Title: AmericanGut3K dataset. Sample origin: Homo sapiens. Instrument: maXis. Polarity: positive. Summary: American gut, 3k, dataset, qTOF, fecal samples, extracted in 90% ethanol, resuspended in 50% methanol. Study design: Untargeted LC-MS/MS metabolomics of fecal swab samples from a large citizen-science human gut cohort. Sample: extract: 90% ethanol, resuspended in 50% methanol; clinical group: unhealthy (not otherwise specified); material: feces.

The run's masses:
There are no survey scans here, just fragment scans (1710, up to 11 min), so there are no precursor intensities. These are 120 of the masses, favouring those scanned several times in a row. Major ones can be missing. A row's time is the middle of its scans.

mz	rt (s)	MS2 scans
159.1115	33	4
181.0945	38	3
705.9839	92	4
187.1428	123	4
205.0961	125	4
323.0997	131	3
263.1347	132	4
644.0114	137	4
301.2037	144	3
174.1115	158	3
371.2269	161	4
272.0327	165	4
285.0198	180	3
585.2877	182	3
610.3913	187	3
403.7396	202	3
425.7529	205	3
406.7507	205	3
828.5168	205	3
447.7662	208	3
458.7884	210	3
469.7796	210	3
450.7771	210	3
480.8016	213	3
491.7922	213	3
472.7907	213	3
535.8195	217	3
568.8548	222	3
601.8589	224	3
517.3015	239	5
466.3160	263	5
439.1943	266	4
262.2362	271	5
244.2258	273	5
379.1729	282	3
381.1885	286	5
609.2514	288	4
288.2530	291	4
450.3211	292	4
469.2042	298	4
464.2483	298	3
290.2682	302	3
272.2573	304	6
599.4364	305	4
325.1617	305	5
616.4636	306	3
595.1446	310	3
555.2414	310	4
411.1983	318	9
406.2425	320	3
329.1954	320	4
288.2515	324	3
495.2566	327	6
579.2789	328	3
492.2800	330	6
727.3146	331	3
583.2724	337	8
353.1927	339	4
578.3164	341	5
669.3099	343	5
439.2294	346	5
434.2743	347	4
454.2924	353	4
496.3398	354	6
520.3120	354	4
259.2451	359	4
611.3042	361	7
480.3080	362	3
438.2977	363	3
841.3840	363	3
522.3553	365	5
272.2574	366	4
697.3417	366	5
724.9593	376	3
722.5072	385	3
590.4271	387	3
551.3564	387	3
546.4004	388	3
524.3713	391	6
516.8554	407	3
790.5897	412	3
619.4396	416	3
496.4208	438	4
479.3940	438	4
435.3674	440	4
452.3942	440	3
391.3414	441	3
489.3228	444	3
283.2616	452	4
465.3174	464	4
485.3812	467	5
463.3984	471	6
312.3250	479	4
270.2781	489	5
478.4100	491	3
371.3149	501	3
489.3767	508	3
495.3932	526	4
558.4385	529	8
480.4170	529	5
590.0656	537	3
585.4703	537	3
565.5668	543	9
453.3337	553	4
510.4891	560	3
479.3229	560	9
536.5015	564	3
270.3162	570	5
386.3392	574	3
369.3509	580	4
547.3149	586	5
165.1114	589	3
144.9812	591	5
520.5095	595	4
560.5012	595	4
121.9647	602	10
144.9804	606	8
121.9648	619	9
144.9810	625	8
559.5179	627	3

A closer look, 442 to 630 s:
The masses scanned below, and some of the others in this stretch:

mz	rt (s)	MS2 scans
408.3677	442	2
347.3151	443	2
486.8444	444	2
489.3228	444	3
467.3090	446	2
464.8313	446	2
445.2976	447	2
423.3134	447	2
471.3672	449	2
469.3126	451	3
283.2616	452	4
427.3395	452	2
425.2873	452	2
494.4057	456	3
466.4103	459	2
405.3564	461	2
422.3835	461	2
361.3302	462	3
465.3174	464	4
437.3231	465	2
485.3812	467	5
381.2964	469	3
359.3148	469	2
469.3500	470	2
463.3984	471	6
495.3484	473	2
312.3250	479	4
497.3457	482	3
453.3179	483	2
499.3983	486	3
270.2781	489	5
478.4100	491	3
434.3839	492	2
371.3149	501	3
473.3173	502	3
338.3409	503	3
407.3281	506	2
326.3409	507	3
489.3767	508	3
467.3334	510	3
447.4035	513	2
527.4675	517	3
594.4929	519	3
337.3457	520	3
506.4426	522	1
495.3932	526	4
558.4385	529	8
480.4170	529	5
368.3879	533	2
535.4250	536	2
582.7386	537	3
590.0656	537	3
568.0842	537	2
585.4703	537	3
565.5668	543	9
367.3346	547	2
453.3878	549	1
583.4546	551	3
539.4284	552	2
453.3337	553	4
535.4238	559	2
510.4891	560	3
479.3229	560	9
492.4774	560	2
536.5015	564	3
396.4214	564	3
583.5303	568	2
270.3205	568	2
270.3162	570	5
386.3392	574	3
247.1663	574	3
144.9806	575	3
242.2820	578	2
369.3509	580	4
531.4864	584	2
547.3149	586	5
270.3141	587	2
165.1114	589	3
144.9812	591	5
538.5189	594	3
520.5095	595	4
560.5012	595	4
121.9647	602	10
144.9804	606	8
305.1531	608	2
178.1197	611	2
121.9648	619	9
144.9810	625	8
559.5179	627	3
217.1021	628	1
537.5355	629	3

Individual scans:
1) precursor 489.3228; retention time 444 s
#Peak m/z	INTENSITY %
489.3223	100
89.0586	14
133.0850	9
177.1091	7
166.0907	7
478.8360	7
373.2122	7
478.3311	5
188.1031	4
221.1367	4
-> Fragments with one fitting formula: 89.0586 C4H9O2+. Often a marker: 89.0586 (polyethylene glycol unit); isomers are possible.

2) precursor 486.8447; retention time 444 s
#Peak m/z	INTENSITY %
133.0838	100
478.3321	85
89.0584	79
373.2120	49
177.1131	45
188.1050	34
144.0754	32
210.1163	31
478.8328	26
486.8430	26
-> Fragments with one fitting formula: 144.0754 C5H10N3O2+.

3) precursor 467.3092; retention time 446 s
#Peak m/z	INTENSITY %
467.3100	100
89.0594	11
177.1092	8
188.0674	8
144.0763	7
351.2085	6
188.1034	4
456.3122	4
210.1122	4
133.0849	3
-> Fragments with one fitting formula: 89.0594 C4H9O2+. Often a marker: 89.0594 (polyethylene glycol unit); isomers are possible.

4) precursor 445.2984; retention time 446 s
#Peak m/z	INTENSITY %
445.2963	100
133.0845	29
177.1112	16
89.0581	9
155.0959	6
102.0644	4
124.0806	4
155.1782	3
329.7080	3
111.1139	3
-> Fragments with one fitting formula: 155.1782 C11H23+.

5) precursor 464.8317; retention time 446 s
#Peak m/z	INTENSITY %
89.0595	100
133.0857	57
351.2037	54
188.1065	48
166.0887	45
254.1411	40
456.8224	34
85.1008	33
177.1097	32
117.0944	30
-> Fragments with one fitting formula: 89.0595 C4H9O2+, 85.1008 C6H13+. Often a marker: 89.0595 (polyethylene glycol unit); isomers are possible.

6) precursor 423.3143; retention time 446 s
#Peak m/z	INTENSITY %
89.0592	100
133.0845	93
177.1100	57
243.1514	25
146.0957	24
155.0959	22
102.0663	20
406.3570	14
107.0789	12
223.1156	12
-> Fragments with one fitting formula: 146.0957 C10H12N+, 89.0592 C4H9O2+. Often a marker: 89.0592 (polyethylene glycol unit); isomers are possible.

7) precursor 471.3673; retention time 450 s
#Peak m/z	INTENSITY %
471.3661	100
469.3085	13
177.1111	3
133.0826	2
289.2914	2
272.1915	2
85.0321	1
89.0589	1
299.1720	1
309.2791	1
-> Tentative composition C27H51O6+.

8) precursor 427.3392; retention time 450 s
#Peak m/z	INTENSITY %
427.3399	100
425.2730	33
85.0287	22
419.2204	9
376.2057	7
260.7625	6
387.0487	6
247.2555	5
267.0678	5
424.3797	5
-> Fragments with one fitting formula: 85.0287 C4H5O2+.

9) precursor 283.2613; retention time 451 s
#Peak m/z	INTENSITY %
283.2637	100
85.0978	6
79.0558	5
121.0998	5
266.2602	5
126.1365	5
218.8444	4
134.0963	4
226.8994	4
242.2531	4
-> Tentative composition C18H35O2+. This scan alone may not settle the call.

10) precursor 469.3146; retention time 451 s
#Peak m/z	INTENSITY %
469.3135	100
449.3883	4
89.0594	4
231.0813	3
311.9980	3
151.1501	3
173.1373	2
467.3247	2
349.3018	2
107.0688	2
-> Tentative composition C26H45O7+. This scan alone may not settle the call.

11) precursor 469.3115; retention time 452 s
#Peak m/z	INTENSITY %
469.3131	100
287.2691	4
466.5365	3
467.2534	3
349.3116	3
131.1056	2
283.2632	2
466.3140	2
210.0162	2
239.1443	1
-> Tentative composition C24H46NaO7+. This ion alone may not settle the call.

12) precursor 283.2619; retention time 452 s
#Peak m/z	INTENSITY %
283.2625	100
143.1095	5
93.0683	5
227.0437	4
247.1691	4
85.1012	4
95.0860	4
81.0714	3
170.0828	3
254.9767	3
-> Tentative composition C18H35O2+. This scan alone may not settle the call.

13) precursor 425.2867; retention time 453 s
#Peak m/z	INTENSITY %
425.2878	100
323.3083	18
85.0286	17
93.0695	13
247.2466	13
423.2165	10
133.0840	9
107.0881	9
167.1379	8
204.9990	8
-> Peaks explained: 93.0695 C7H9+, 85.0286 C4H5O2+. Tentative composition C22H42NaO6+.

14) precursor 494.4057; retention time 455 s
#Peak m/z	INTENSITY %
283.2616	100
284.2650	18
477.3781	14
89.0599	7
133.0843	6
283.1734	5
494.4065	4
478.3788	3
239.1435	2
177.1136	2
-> Composition C26H56NO7+; not identified further. Much of the strong signal is not assigned to this ion.

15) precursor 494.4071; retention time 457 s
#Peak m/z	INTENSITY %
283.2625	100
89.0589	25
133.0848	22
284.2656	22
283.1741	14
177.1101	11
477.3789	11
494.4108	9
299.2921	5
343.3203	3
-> Peaks explained: 477.3789 C26H53O7+, 283.1741 C12H27O7+. Composition C26H56NO7+; not identified further.

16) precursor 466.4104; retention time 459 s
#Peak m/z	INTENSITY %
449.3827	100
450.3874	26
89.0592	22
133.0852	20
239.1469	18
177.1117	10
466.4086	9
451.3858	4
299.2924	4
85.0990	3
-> Fragment formulas: 449.3827 C25H53O6+, 239.1469 C10H23O6+. Tentatively CCCCCCCCCCCCCCCOCCOCCOCCOCCOCCO or a related isomer (C25H52O6, [M+NH4]+). (p = 0.58) Class: Organooxygen compounds.

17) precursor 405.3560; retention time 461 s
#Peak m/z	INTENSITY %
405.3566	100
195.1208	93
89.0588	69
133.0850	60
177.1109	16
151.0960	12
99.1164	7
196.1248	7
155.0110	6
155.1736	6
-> C23H49O5+; most likely C23H48O5 as [M+H]+. No structure assigned. This scan alone may not settle the call. (p = 0.75).
Structure candidates for C23H48O5 [M+H]+, most likely first:
- 0.37 2-[2-[2-(2-pentadecoxyethoxy)ethoxy]ethoxy]ethanol, CCCCCCCCCCCCCCCOCCOCCOCCOCCO
- 0.03 CC(C)CCCC(C)CCCC(C)CCOCCOCCOCCOCCO
- 0.60 not listed

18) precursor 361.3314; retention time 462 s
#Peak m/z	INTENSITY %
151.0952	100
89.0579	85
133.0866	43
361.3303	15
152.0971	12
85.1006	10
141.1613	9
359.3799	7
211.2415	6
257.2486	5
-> C21H45O4+; most likely C21H44O4 as [M+H]+. No structure assigned. This scan alone may not settle the call. (p = 0.89).
Structure candidates for C21H44O4 [M+H]+, most likely first:
- 0.32 2-[2-(2-pentadecoxyethoxy)ethoxy]ethanol, CCCCCCCCCCCCCCCOCCOCCOCCO
- 0.03 2-[2-[2-(2-methyltetradecan-3-yloxy)ethoxy]ethoxy]ethanol, CCCCCCCCCCCC(OCCOCCOCCO)C(C)C
- 0.65 not listed

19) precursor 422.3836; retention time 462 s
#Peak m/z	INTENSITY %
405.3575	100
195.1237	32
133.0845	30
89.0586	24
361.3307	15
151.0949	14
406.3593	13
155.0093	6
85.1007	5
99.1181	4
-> Comes out with scan 17, and together they fit one molecule, C23H48O5, as [M+H]+ there and [M+NH4]+ here. So this ion is probably C23H52NO5+.

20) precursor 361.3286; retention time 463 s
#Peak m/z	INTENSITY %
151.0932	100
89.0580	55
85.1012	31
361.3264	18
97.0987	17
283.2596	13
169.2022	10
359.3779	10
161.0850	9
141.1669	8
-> Composition C21H45O4+; not identified further. This scan alone may not settle the call. Much of the strong signal is not assigned to this ion.

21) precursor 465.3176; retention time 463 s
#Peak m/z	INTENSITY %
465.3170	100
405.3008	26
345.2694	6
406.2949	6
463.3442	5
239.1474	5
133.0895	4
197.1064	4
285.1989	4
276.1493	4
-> Tentative composition C25H46NaO6+. This scan alone may not settle the call.

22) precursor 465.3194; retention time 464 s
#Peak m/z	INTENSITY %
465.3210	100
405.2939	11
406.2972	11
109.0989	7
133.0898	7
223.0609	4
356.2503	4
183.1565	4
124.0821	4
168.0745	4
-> Tentative composition C25H46NaO6+.

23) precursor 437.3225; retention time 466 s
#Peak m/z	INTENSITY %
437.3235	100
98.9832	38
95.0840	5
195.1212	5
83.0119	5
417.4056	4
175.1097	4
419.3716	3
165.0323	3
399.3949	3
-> Tentative composition C24H46NaO5+. This ion alone may not settle the call. (p = 0.65)

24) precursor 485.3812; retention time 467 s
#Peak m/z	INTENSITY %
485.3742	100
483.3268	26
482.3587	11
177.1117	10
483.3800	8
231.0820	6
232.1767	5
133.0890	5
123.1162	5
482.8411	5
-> Fragments with one fitting formula: 123.1162 C9H15+.

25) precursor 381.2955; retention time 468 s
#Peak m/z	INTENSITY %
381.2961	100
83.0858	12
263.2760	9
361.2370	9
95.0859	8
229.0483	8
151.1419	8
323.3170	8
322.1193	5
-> Tentative composition C21H42NaO4+. This ion alone may not settle the call.

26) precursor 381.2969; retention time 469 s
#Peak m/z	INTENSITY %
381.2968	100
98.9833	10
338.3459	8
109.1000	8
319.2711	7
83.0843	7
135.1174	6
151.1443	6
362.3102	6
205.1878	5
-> Tentative composition C21H42NaO4+.

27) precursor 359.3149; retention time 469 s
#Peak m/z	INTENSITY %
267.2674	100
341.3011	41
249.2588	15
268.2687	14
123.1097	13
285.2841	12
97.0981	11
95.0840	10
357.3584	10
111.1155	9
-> A weak lead: MG 18:0, C21H42O4, [M+H]+. (p = 0.56)

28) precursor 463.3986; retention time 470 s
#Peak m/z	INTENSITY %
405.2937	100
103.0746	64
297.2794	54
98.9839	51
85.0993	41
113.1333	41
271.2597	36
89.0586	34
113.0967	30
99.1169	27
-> Tentative composition C26H55O6+. This scan alone may not settle the call. Much of the strong signal is not assigned to this ion.

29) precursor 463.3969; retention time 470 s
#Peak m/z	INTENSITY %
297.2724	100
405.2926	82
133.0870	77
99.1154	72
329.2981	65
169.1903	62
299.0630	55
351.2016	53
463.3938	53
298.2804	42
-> No confident match or formula.

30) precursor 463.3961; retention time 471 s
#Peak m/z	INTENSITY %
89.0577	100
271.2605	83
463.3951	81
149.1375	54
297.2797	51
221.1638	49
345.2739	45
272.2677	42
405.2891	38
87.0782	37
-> No annotation.

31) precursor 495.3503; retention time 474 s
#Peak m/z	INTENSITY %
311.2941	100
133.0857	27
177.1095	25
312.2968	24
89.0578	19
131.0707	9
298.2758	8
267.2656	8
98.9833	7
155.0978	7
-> Tentative composition C32H47O4+. This scan alone may not settle the call. (p = 0.64)

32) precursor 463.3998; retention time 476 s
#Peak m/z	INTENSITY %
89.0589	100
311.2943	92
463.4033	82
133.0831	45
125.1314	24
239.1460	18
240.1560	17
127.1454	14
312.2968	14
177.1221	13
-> Fragments with one fitting formula: 125.1314 C9H17+, 89.0589 C4H9O2+. Often a marker: 89.0589 (polyethylene glycol unit); isomers are possible.

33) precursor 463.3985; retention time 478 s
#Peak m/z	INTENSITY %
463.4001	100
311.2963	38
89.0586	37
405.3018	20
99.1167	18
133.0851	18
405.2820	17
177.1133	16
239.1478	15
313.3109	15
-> Fragment formulas: 313.3109 C20H41O2+, 239.1478 C10H23O6+, 99.1167 C7H15+. C26H55O6+; most likely C26H54O6 as [M+H]+. No structure assigned.

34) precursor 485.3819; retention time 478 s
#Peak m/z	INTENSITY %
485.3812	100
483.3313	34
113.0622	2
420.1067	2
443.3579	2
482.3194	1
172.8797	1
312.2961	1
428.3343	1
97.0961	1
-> Comes out with scan 33, and together they fit one molecule, C26H54O6, as [M+H]+ there and [M+Na]+ here. Without that clue: Tentative composition C28H53O6+. This scan alone may not settle the call.

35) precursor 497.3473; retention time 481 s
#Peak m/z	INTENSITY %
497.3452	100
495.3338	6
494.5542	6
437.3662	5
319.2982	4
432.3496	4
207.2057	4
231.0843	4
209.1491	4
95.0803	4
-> Tentative composition C28H49O7+. This scan alone may not settle the call.

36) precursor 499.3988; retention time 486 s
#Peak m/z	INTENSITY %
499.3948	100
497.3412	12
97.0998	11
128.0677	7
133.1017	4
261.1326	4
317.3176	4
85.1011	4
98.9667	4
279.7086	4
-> Fragments with one fitting formula: 133.1017 C10H13+, 85.1011 C6H13+.

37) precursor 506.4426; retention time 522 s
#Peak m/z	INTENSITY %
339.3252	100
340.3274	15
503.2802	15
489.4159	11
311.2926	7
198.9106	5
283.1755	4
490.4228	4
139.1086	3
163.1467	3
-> C28H60NO6+; most likely C28H56O6 as [M+NH4]+. No structure assigned. Much of the strong signal is not assigned to this ion.

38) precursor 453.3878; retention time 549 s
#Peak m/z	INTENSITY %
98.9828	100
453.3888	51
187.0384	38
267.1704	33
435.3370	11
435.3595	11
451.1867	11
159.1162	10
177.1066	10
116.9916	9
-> Fragments with one fitting formula: 159.1162 C12H15+.

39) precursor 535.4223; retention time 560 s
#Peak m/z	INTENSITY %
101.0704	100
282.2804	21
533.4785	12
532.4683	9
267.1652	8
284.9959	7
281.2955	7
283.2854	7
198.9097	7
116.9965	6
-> Tentative composition C30H55N4O4+. (p = 0.53)

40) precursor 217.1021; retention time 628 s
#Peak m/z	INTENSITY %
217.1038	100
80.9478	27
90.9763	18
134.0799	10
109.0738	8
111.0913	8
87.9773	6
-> Fragments with one fitting formula: 111.0913 C6H11N2+.

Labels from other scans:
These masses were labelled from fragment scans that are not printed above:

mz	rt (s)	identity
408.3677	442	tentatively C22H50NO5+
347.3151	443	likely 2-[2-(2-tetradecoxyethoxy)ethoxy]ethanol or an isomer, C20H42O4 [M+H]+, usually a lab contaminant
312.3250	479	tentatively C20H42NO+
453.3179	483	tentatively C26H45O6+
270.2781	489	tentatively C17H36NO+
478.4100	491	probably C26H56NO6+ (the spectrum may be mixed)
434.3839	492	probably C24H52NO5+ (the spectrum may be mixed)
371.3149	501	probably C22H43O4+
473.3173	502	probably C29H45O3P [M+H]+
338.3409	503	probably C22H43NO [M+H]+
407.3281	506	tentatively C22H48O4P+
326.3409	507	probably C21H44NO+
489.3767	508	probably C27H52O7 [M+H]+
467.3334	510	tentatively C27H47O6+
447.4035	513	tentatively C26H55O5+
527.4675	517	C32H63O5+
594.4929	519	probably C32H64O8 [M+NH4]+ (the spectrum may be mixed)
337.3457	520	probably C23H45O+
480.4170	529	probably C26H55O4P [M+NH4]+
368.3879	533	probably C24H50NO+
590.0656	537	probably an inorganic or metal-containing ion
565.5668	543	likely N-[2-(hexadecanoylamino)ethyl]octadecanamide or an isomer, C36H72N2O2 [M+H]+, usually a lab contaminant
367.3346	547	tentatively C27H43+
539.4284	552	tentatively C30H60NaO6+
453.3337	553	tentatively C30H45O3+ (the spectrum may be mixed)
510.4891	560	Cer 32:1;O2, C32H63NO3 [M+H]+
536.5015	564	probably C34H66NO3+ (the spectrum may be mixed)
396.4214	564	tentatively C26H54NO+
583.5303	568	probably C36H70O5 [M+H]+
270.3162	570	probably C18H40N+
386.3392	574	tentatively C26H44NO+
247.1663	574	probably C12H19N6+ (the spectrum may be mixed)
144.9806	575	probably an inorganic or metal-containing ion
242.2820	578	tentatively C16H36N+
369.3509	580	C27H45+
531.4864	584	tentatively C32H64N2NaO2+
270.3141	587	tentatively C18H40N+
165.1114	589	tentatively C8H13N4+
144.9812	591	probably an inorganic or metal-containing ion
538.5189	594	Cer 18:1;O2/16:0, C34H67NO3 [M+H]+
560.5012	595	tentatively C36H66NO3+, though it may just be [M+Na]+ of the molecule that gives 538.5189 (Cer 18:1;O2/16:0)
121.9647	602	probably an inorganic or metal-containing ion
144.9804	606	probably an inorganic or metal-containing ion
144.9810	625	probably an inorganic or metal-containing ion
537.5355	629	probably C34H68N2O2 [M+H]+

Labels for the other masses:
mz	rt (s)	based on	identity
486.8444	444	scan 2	not assigned
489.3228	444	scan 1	not assigned
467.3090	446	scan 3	not assigned
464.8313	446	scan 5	not assigned
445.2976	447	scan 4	not assigned
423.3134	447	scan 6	not assigned
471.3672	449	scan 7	tentatively C27H51O6+
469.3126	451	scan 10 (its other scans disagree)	tentatively C26H45O7+
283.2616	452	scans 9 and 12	tentatively C18H35O2+
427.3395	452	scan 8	not assigned
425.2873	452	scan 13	tentatively C22H42NaO6+
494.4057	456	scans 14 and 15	probably C26H56NO7+ (the spectrum may be mixed)
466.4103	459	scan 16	tentatively CCCCCCCCCCCCCCCOCCOCCOCCOCCOCCO or an isomer, C25H52O6 [M+NH4]+, usually a lab contaminant
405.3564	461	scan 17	probably C23H48O5 [M+H]+
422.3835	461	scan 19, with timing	probably [M+NH4]+ of the molecule that gives 405.3564 (C23H48O5)
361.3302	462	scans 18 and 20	probably C21H44O4 [M+H]+
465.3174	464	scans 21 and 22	tentatively C25H46NaO6+
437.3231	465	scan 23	tentatively C24H46NaO5+
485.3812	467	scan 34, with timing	tentatively C28H53O6+, though it may just be [M+Na]+ of the molecule that gives 463.3984 (C26H54O6)
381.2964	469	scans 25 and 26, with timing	probably [M+Na]+ of the molecule that gives 359.3148 (tentatively MG 18:0)
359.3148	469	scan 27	tentatively MG 18:0, C21H42O4 [M+H]+
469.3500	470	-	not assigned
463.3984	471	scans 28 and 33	probably C26H54O6 [M+H]+
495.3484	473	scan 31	tentatively C32H47O4+
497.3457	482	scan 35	tentatively C28H49O7+
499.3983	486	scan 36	not assigned
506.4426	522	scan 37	probably C28H56O6 [M+NH4]+ (the spectrum may be mixed)
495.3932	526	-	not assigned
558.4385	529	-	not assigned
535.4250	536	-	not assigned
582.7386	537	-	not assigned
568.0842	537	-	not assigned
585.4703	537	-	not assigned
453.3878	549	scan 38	not assigned
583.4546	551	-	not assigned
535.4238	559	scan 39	tentatively C30H55N4O4+
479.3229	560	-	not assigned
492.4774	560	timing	probably [M+H-H2O]+ of the molecule that gives 510.4891 (Cer 32:1;O2)
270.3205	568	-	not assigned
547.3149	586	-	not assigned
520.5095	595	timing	probably [M+H-H2O]+ of the molecule that gives 538.5189 (Cer 18:1;O2/16:0)
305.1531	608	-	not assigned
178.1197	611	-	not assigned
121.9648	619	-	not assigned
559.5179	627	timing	probably [M+Na]+ of the molecule that gives 537.5355 (C34H68N2O2)
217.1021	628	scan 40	not assigned

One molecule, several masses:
- At 461 s, 2 masses probably come from one molecule, C23H48O5: 405.3564 [M+H]+ and 422.3835 [M+NH4]+.
- At 469 s, 2 masses probably come from one molecule, tentatively MG 18:0 (C21H42O4): 359.3148 [M+H]+ and 381.2964 [M+Na]+.
- At 560 s, 2 masses probably come from one molecule, Cer 32:1;O2 (C32H63NO3): 510.4891 [M+H]+ and 492.4774 [M+H-H2O]+.
- At 594 s, 2 masses probably come from one molecule, Cer 18:1;O2/16:0 (C34H67NO3): 538.5189 [M+H]+ and 520.5095 [M+H-H2O]+.
- At 629 s, 2 masses probably come from one molecule, C34H68N2O2: 537.5355 [M+H]+ and 559.5179 [M+Na]+.